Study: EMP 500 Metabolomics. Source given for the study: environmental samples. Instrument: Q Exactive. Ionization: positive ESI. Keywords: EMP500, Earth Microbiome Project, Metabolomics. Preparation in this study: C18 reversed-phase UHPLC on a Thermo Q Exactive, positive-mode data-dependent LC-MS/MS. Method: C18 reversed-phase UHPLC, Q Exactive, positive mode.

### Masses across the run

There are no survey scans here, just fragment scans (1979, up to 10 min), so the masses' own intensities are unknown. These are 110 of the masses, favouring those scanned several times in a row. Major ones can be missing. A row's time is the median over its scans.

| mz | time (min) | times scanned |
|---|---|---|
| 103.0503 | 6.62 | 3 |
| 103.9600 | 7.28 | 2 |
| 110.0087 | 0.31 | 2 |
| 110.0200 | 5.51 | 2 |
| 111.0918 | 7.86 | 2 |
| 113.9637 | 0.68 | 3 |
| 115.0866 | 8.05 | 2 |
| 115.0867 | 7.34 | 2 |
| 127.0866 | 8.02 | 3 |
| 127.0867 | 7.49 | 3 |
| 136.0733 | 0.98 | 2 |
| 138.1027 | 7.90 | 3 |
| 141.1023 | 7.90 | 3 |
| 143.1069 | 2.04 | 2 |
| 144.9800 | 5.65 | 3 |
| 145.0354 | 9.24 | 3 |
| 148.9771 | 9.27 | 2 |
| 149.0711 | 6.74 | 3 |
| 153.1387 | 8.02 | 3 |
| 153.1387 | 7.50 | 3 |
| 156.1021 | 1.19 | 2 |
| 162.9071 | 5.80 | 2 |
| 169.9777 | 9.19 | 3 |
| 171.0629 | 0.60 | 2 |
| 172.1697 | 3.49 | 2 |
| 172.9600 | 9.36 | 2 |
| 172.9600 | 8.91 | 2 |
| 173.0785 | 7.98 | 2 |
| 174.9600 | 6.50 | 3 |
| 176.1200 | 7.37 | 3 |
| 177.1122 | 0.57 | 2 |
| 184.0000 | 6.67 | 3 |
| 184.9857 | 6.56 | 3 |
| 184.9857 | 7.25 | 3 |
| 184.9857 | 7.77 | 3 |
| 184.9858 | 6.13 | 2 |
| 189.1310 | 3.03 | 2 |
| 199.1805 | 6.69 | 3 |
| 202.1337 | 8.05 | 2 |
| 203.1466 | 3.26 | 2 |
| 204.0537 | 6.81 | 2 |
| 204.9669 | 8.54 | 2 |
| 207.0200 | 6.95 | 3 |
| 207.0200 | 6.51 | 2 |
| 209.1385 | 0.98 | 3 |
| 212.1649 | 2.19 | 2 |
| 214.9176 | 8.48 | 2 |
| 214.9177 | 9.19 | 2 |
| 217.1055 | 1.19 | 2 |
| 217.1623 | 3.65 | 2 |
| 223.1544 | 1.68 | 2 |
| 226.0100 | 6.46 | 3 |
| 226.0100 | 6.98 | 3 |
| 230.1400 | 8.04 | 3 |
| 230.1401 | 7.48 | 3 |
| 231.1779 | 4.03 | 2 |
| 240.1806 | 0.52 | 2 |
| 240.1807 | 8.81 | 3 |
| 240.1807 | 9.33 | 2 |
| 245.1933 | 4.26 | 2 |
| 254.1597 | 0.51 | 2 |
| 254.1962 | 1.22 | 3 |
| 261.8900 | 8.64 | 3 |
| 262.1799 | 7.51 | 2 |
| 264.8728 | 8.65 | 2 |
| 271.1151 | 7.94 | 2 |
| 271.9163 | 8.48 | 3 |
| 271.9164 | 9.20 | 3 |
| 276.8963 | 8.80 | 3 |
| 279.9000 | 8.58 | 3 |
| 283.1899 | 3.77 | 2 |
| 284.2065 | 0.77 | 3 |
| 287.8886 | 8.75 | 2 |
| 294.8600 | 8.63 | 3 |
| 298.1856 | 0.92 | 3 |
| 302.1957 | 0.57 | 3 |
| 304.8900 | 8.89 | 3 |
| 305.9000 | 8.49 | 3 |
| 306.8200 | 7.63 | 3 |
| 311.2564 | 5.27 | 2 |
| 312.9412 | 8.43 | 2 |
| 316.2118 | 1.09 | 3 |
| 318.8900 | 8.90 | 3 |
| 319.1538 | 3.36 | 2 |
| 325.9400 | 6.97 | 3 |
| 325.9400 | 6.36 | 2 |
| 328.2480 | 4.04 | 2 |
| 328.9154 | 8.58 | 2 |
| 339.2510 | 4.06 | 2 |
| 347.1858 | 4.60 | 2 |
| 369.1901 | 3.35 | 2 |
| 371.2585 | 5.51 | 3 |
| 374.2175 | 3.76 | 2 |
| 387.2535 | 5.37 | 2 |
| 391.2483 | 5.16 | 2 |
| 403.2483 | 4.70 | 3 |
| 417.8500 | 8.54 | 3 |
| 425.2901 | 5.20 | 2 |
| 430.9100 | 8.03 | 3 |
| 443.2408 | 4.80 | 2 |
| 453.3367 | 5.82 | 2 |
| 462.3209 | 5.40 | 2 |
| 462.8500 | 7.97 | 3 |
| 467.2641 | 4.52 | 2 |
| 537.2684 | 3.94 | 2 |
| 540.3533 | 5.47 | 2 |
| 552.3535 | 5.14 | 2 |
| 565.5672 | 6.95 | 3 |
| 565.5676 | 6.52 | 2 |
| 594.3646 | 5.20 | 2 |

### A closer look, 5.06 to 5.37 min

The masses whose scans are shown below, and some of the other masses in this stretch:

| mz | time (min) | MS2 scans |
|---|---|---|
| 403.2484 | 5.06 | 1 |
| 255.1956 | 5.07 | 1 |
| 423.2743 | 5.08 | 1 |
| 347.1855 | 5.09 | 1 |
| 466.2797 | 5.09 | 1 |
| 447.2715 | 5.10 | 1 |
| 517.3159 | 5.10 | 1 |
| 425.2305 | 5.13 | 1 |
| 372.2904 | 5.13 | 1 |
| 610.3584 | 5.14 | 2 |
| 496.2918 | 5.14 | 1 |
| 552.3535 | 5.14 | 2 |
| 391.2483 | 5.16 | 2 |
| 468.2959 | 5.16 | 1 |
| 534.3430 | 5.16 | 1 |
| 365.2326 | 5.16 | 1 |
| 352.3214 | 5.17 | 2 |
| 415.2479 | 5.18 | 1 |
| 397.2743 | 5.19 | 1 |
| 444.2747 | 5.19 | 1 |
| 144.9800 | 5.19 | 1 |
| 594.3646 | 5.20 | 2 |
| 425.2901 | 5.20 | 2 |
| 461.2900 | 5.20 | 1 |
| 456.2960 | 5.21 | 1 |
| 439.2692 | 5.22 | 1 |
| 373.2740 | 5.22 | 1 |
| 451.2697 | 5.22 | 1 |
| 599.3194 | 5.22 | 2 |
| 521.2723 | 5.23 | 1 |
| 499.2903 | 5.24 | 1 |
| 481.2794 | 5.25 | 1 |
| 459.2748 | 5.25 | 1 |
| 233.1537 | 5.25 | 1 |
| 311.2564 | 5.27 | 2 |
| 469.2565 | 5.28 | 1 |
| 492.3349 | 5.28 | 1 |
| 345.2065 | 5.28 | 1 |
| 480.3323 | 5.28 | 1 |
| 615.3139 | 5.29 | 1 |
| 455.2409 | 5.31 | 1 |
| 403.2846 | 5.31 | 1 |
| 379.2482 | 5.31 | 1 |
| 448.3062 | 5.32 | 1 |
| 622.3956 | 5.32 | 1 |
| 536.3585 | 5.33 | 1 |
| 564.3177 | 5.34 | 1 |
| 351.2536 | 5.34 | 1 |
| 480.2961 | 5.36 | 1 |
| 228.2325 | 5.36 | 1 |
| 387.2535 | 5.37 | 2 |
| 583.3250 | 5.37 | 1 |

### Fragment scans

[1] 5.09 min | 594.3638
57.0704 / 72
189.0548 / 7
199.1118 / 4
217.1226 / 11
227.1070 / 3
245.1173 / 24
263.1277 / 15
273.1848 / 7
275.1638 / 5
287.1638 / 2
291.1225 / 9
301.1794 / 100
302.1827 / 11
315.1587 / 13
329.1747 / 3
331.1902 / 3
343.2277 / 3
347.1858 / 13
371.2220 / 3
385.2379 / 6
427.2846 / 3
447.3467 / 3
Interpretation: C32H52NO9+; most likely C32H48O9 as [M+NH4]+. No structure assigned. (p = 0.94).
Peak formulas, by exact mass: 385.2379: C24H33O4+; 347.1858: C20H27O5+; 315.1587: C19H23O4+; 301.1794: C19H25O3+; 291.1225: C16H19O5+; 275.1638: C17H23O3+; 273.1848: C18H25O2+; 263.1277: C15H19O4+; 245.1173: C15H17O3+; 217.1226: C14H17O2+; 189.0548: C11H9O3+; 57.0704: C4H9+

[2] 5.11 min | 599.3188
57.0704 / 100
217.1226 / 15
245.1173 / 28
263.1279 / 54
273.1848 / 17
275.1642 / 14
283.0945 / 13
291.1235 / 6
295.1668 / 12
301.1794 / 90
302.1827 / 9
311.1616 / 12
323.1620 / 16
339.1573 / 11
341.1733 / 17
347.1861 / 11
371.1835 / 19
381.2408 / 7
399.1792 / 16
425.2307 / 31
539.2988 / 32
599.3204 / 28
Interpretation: Appears at about the same time as scan 1, and together they fit one molecule, C32H48O9, as [M+NH4]+ there and [M+Na]+ here. The ion is then C32H48NaO9+.
Peak formulas, by exact mass: 599.3204: C32H48NaO9+ (precursor); 539.2988: C30H44NaO7+; 347.1861: C20H27O5+; 323.1620: C19H24NaO3+; 311.1616: C18H24NaO3+; 295.1668: C18H24NaO2+; 291.1235: C16H19O5+; 283.0945: C15H16NaO4+; 275.1642: C17H23O3+; 273.1848: C18H25O2+; 263.1279: C15H19O4+; 245.1173: C15H17O3+; 217.1226: C14H17O2+; 57.0704: C4H9+

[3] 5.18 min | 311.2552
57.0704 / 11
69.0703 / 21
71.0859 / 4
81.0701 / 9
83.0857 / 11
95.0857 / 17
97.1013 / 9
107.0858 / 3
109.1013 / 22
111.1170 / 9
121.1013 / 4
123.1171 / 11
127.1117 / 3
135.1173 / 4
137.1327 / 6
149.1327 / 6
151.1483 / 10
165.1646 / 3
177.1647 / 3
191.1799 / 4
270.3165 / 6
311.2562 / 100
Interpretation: Fragments with one fitting formula: 111.1170 C8H15+, 109.1013 C8H13+, 107.0858 C8H11+, 97.1013 C7H13+, 95.0857 C7H11+, 83.0857 C6H11+, 81.0701 C6H9+, 71.0859 C5H11+, 69.0703 C5H9+, 57.0704 C4H9+.

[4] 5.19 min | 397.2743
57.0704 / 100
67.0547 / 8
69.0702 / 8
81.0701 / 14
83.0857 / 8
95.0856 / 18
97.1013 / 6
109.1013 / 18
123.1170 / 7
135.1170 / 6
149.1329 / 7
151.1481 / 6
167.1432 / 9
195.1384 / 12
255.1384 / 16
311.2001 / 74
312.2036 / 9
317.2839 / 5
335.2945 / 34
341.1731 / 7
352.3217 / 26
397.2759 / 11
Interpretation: Composition C26H37O3+; not identified further. (p = 0.96).
Peak formulas, by exact mass: 397.2759: C26H37O3+ (precursor); 311.2001: C21H27O2+; 255.1384: C17H19O2+; 195.1384: C12H19O2+; 167.1432: C11H19O+; 151.1481: C11H19+; 149.1329: C11H17+; 135.1170: C10H15+; 123.1170: C9H15+; 109.1013: C8H13+; 97.1013: C7H13+; 95.0856: C7H11+; 83.0857: C6H11+; 81.0701: C6H9+; 69.0702: C5H9+; 67.0547: C5H7+; 57.0704: C4H9+

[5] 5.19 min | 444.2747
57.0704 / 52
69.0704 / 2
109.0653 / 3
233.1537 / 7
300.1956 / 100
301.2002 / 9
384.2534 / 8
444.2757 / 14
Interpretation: Best ion formula, uncertain: C26H38NO5+. (p = 0.56).
Peak formulas, by exact mass: 444.2757: C26H38NO5+ (precursor); 384.2534: C24H34NO3+; 300.1956: C19H26NO2+; 233.1537: C15H21O2+; 57.0704: C4H9+

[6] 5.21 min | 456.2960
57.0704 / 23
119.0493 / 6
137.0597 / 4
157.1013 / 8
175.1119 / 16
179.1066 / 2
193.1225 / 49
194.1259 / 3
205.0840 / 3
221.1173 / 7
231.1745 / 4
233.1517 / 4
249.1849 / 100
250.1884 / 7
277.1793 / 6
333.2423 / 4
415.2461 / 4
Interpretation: Best ion formula, uncertain: C24H42NO7+. Another ion of the same compound would help confirm this. (p = 0.66).
Peak formulas, by exact mass: 277.1793: C17H25O3+; 249.1849: C16H25O2+; 221.1173: C13H17O3+; 193.1225: C12H17O2+; 175.1119: C12H15O+; 157.1013: C12H13+; 119.0493: C8H7O+; 57.0704: C4H9+

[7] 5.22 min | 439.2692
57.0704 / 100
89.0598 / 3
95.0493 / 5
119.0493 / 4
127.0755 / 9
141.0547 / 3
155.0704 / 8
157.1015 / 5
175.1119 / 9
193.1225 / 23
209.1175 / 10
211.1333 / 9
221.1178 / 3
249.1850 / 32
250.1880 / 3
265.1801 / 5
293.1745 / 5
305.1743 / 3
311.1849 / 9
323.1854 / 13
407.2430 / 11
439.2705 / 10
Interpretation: C24H39O7+; most likely C24H38O7 as [M+H]+. No structure assigned. (p = 0.71).
Peak formulas, by exact mass: 439.2705: C24H39O7+ (precursor); 407.2430: C23H35O6+; 323.1854: C18H27O5+; 311.1849: C17H27O5+; 293.1745: C17H25O4+; 265.1801: C16H25O3+; 249.1850: C16H25O2+; 211.1333: C12H19O3+; 209.1175: C12H17O3+; 193.1225: C12H17O2+; 175.1119: C12H15O+; 157.1015: C12H13+; 155.0704: C8H11O3+; 127.0755: C7H11O2+; 119.0493: C8H7O+; 95.0493: C6H7O+; 57.0704: C4H9+

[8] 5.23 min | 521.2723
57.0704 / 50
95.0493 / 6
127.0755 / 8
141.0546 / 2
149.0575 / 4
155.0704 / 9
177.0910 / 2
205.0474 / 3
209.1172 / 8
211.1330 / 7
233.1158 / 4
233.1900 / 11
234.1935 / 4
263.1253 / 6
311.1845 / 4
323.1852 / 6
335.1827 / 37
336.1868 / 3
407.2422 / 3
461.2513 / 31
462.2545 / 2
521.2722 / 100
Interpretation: C26H42NaO9+; most likely C26H42O9 as [M+Na]+. No structure assigned. (p = 1.00).
Peak formulas, by exact mass: 521.2722: C26H42NaO9+ (precursor); 461.2513: C24H38NaO7+; 335.1827: C17H28NaO5+; 263.1253: C13H20NaO4+; 233.1900: C16H25O+; 233.1158: C12H18NaO3+; 211.1330: C12H19O3+; 209.1172: C12H17O3+; 205.0474: C9H10NaO4+; 177.0910: C11H13O2+; 155.0704: C8H11O3+; 149.0575: C7H10NaO2+; 141.0546: C7H9O3+; 127.0755: C7H11O2+; 95.0493: C6H7O+; 57.0704: C4H9+

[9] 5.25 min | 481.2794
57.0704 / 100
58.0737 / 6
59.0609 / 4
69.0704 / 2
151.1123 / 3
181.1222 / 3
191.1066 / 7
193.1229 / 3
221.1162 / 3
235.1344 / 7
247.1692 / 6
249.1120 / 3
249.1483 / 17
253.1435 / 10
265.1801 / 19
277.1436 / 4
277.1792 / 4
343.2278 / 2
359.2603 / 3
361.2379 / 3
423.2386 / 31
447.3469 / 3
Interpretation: Best ion formula, uncertain: C26H41O8+. Another ion of the same compound would help confirm this. (p = 0.79).
Peak formulas, by exact mass: 423.2386: C23H35O7+; 265.1801: C16H25O3+; 253.1435: C14H21O4+; 249.1483: C15H21O3+; 247.1692: C16H23O2+; 235.1344: C14H19O3+; 191.1066: C12H15O2+; 57.0704: C4H9+

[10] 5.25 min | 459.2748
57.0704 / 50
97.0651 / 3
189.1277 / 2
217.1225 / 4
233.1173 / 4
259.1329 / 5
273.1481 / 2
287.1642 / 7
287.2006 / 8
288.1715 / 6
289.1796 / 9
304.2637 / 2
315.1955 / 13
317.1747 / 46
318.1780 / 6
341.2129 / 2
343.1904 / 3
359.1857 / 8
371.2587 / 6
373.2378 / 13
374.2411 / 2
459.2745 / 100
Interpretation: Best ion formula, uncertain: C27H39O6+. (p = 0.65).
Peak formulas, by exact mass: 459.2745: C27H39O6+ (precursor); 373.2378: C23H33O4+; 371.2587: C24H35O3+; 359.1857: C21H27O5+; 343.1904: C21H27O4+; 317.1747: C19H25O4+; 315.1955: C20H27O3+; 289.1796: C18H25O3+; 288.1715: C18H24O3+•; 287.2006: C19H27O2+; 287.1642: C18H23O3+; 273.1481: C17H21O3+; 259.1329: C16H19O3+; 233.1173: C14H17O3+; 217.1225: C14H17O2+; 97.0651: C6H9O+; 57.0704: C4H9+

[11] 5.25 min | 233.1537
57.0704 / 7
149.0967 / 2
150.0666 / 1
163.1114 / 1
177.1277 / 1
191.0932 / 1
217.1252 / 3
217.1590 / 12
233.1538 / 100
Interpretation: Composition C15H21O2+; not identified further.

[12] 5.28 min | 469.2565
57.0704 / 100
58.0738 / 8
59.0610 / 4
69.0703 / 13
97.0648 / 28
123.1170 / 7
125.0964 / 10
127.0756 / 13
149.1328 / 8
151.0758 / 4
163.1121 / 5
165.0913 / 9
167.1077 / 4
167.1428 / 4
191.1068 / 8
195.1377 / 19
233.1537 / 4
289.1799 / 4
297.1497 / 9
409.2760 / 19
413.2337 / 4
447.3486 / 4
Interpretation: Fragments with one fitting formula: 149.1328 C11H17+, 123.1170 C9H15+, 69.0703 C5H9+, 57.0704 C4H9+. Tentative formulas, best first: C28H37O6+ 0.18.

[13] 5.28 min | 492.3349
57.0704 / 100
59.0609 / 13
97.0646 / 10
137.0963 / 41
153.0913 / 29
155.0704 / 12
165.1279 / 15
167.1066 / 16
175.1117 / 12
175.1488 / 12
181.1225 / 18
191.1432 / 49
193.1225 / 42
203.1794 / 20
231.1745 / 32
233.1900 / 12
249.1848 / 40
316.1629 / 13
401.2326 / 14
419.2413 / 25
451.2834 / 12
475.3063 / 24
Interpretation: Mass differences fit NH3 to 475.3063. Fragments with one fitting formula: 59.0609 C2H7N2+, 57.0704 C4H9+. Tentative formulas, best first: C29H42N5O2+ 0.39; C28H46NO6+ 0.21.

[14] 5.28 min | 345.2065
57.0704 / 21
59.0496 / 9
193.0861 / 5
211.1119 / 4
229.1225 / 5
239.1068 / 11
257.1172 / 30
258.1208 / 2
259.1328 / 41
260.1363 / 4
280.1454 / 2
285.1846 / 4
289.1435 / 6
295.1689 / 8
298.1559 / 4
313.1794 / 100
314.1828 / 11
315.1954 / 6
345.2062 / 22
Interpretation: Composition C21H29O4+; not identified further. (p = 0.99).
Peak formulas, by exact mass: 345.2062: C21H29O4+ (precursor); 315.1954: C20H27O3+; 313.1794: C20H25O3+; 295.1689: C20H23O2+; 289.1435: C17H21O4+; 259.1328: C16H19O3+; 257.1172: C16H17O3+; 229.1225: C15H17O2+; 193.0861: C11H13O3+; 59.0496: C3H7O+; 57.0704: C4H9+

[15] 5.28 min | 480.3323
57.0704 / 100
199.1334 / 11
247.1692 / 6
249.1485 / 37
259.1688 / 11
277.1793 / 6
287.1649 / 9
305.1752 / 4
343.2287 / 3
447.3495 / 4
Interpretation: Best ion formula, uncertain: C27H46NO6+. (p = 0.74).
Peak formulas, by exact mass: 305.1752: C18H25O4+; 277.1793: C17H25O3+; 259.1688: C17H23O2+; 249.1485: C15H21O3+; 247.1692: C16H23O2+; 199.1334: C11H19O3+; 57.0704: C4H9+

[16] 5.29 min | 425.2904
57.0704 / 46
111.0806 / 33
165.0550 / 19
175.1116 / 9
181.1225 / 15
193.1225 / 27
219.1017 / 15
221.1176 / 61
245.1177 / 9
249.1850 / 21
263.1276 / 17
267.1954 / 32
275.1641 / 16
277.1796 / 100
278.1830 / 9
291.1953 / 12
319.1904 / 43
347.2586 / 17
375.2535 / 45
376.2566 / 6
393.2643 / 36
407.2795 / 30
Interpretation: C24H41O6+; most likely C24H40O6 as [M+H]+. No structure assigned. (p = 0.83).
Peak formulas, by exact mass: 407.2795: C24H39O5+; 393.2643: C23H37O5+; 375.2535: C23H35O4+; 347.2586: C22H35O3+; 291.1953: C18H27O3+; 277.1796: C17H25O3+; 267.1954: C16H27O3+; 249.1850: C16H25O2+; 221.1176: C13H17O3+; 219.1017: C13H15O3+; 193.1225: C12H17O2+; 181.1225: C11H17O2+; 175.1116: C12H15O+; 165.0550: C9H9O3+; 111.0806: C7H11O+; 57.0704: C4H9+

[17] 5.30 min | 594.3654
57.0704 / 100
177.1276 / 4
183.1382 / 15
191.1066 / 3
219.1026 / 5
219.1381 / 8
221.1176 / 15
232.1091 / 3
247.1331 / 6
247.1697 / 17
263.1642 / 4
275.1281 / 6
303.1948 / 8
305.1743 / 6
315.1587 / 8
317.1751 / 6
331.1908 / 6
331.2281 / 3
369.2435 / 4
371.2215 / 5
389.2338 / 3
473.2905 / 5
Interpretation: C32H52NO9+; most likely C32H48O9 as [M+NH4]+. No structure assigned. (p = 0.83).
Peak formulas, by exact mass: 473.2905: C28H41O6+; 371.2215: C23H31O4+; 331.1908: C20H27O4+; 317.1751: C19H25O4+; 315.1587: C19H23O4+; 305.1743: C18H25O4+; 303.1948: C19H27O3+; 275.1281: C16H19O4+; 247.1697: C16H23O2+; 247.1331: C15H19O3+; 221.1176: C13H17O3+; 219.1381: C14H19O2+; 219.1026: C13H15O3+; 183.1382: C11H19O2+; 57.0704: C4H9+

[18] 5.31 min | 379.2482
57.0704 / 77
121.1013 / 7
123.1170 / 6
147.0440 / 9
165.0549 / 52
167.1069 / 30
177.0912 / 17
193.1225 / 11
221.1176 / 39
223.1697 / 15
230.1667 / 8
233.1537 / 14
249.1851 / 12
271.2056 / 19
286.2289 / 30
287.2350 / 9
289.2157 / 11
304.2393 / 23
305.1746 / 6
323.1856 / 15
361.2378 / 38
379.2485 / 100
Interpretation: Composition C22H35O5+; not identified further. (p = 1.00).
Peak formulas, by exact mass: 379.2485: C22H35O5+ (precursor); 361.2378: C22H33O4+; 323.1856: C18H27O5+; 305.1746: C18H25O4+; 304.2393: C20H32O2+•; 289.2157: C19H29O2+; 286.2289: C20H30O+•; 271.2056: C19H27O+; 249.1851: C16H25O2+; 233.1537: C15H21O2+; 230.1667: C16H22O+•; 223.1697: C14H23O2+; 221.1176: C13H17O3+; 193.1225: C12H17O2+; 177.0912: C11H13O2+; 167.1069: C10H15O2+; 165.0549: C9H9O3+; 147.0440: C9H7O2+; 123.1170: C9H15+; 121.1013: C9H13+; 57.0704: C4H9+

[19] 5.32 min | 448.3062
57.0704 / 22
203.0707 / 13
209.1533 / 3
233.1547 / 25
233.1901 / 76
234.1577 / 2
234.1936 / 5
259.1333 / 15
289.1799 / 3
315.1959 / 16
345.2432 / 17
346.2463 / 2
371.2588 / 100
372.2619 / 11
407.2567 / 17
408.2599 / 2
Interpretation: C26H42NO5+; most likely C26H38O5 as [M+NH4]+. No structure assigned. (p = 0.88).
Peak formulas, by exact mass: 371.2588: C24H35O3+; 345.2432: C22H33O3+; 315.1959: C20H27O3+; 259.1333: C16H19O3+; 233.1901: C16H25O+; 233.1547: C15H21O2+; 203.0707: C12H11O3+; 57.0704: C4H9+

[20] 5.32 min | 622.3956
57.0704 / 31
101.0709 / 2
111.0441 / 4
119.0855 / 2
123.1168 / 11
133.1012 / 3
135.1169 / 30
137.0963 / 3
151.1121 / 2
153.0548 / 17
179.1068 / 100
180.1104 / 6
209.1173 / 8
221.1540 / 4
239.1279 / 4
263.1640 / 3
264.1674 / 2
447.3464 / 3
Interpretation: Fragments with one fitting formula: 135.1169 C10H15+, 123.1168 C9H15+, 57.0704 C4H9+.

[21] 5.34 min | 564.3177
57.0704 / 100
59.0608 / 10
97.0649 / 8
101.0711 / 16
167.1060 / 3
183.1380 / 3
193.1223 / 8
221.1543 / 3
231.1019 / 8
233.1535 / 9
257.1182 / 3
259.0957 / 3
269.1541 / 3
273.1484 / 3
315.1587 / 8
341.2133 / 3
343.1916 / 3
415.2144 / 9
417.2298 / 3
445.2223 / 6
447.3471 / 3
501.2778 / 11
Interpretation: Fragments with one fitting formula: 101.0711 C4H9N2O+, 59.0608 C2H7N2+, 57.0704 C4H9+.

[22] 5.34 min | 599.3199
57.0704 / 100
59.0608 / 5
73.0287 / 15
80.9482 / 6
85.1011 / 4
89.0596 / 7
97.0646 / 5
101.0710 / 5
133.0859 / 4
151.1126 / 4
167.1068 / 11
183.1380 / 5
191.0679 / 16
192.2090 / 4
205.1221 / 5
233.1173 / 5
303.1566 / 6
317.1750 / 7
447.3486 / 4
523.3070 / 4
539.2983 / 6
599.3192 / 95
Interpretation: This mass peaks at the same time as that of scan 1, and together they fit one molecule, C32H48O9, as [M+NH4]+ there and [M+Na]+ here. The ion is then C32H48NaO9+.
Peak formulas, by exact mass: 599.3192: C32H48NaO9+ (precursor); 539.2983: C30H44NaO7+; 447.3486: C28H47O4+; 317.1750: C19H25O4+; 303.1566: C16H24NaO4+; 233.1173: C14H17O3+; 205.1221: C13H17O2+; 191.0679: C9H12NaO3+; 183.1380: C11H19O2+; 167.1068: C10H15O2+; 97.0646: C6H9O+; 85.1011: C6H13+; 73.0287: C3H5O2+; 57.0704: C4H9+

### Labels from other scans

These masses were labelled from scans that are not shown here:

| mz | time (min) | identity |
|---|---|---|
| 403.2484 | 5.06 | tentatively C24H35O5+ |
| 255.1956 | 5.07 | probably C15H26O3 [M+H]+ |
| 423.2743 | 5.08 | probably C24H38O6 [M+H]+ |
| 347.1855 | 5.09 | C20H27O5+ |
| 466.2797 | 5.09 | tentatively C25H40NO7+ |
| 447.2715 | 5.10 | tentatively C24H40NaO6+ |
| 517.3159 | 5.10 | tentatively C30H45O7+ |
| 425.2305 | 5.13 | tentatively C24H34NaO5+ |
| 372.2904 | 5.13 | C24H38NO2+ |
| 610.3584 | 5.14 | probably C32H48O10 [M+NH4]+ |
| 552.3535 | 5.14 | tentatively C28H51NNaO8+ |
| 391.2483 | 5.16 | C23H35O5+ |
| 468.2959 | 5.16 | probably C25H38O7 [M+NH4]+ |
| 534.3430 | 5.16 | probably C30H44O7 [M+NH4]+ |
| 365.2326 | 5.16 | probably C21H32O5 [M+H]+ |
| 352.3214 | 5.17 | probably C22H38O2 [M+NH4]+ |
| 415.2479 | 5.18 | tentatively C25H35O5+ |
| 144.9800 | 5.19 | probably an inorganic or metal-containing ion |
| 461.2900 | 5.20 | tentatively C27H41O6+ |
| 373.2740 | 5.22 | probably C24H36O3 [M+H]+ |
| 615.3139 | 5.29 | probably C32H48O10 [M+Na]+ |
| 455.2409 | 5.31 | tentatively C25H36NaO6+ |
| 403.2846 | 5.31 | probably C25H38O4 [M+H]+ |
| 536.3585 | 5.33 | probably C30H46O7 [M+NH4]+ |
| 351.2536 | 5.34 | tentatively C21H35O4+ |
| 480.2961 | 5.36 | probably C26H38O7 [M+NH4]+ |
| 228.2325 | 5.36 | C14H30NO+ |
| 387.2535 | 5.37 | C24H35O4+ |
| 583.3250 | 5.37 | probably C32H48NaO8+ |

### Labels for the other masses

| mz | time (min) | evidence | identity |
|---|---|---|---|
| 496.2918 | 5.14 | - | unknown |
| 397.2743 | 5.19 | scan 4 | C26H37O3+ |
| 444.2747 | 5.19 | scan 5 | tentatively C26H38NO5+ |
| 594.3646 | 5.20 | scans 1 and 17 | probably C32H48O9 [M+NH4]+ |
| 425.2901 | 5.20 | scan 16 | probably C24H40O6 [M+H]+ |
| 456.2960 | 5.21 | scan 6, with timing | probably [M+NH4]+ of the molecule that gives 439.2692 (C24H38O7) |
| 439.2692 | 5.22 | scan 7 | probably C24H38O7 [M+H]+ |
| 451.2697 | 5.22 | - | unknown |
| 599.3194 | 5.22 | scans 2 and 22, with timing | probably [M+Na]+ of the molecule that gives 594.3646 (C32H48O9) |
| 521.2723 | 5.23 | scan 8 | probably C26H42O9 [M+Na]+ |
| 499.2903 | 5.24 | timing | probably [M+H]+ of the molecule that gives 521.2723 (C26H42O9) |
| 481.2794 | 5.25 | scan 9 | tentatively C26H41O8+ |
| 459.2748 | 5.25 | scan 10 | tentatively C27H39O6+ |
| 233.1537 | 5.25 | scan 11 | probably C15H21O2+ |
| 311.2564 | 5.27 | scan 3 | unknown |
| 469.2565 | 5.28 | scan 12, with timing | probably [M+2Na-H]+ of the molecule that gives 425.2901 (C24H40O6) |
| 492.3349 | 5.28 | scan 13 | unknown |
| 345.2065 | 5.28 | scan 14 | C21H29O4+ |
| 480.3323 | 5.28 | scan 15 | tentatively C27H46NO6+ |
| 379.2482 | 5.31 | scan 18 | C22H35O5+ |
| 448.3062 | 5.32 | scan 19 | probably C26H38O5 [M+NH4]+ |
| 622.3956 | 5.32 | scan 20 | unknown |
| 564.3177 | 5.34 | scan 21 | unknown |

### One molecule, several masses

- At 5.20 min, 2 masses probably come from one molecule, C32H48O9: 594.3646 [M+NH4]+ and 599.3194 [M+Na]+.
- At 5.20 min, 2 masses probably come from one molecule, C24H40O6: 425.2901 [M+H]+ and 469.2565 [M+2Na-H]+.
- At 5.22 min, 2 masses probably come from one molecule, C24H38O7: 439.2692 [M+H]+ and 456.2960 [M+NH4]+.
- At 5.23 min, 2 masses probably come from one molecule, C26H42O9: 521.2723 [M+Na]+ and 499.2903 [M+H]+.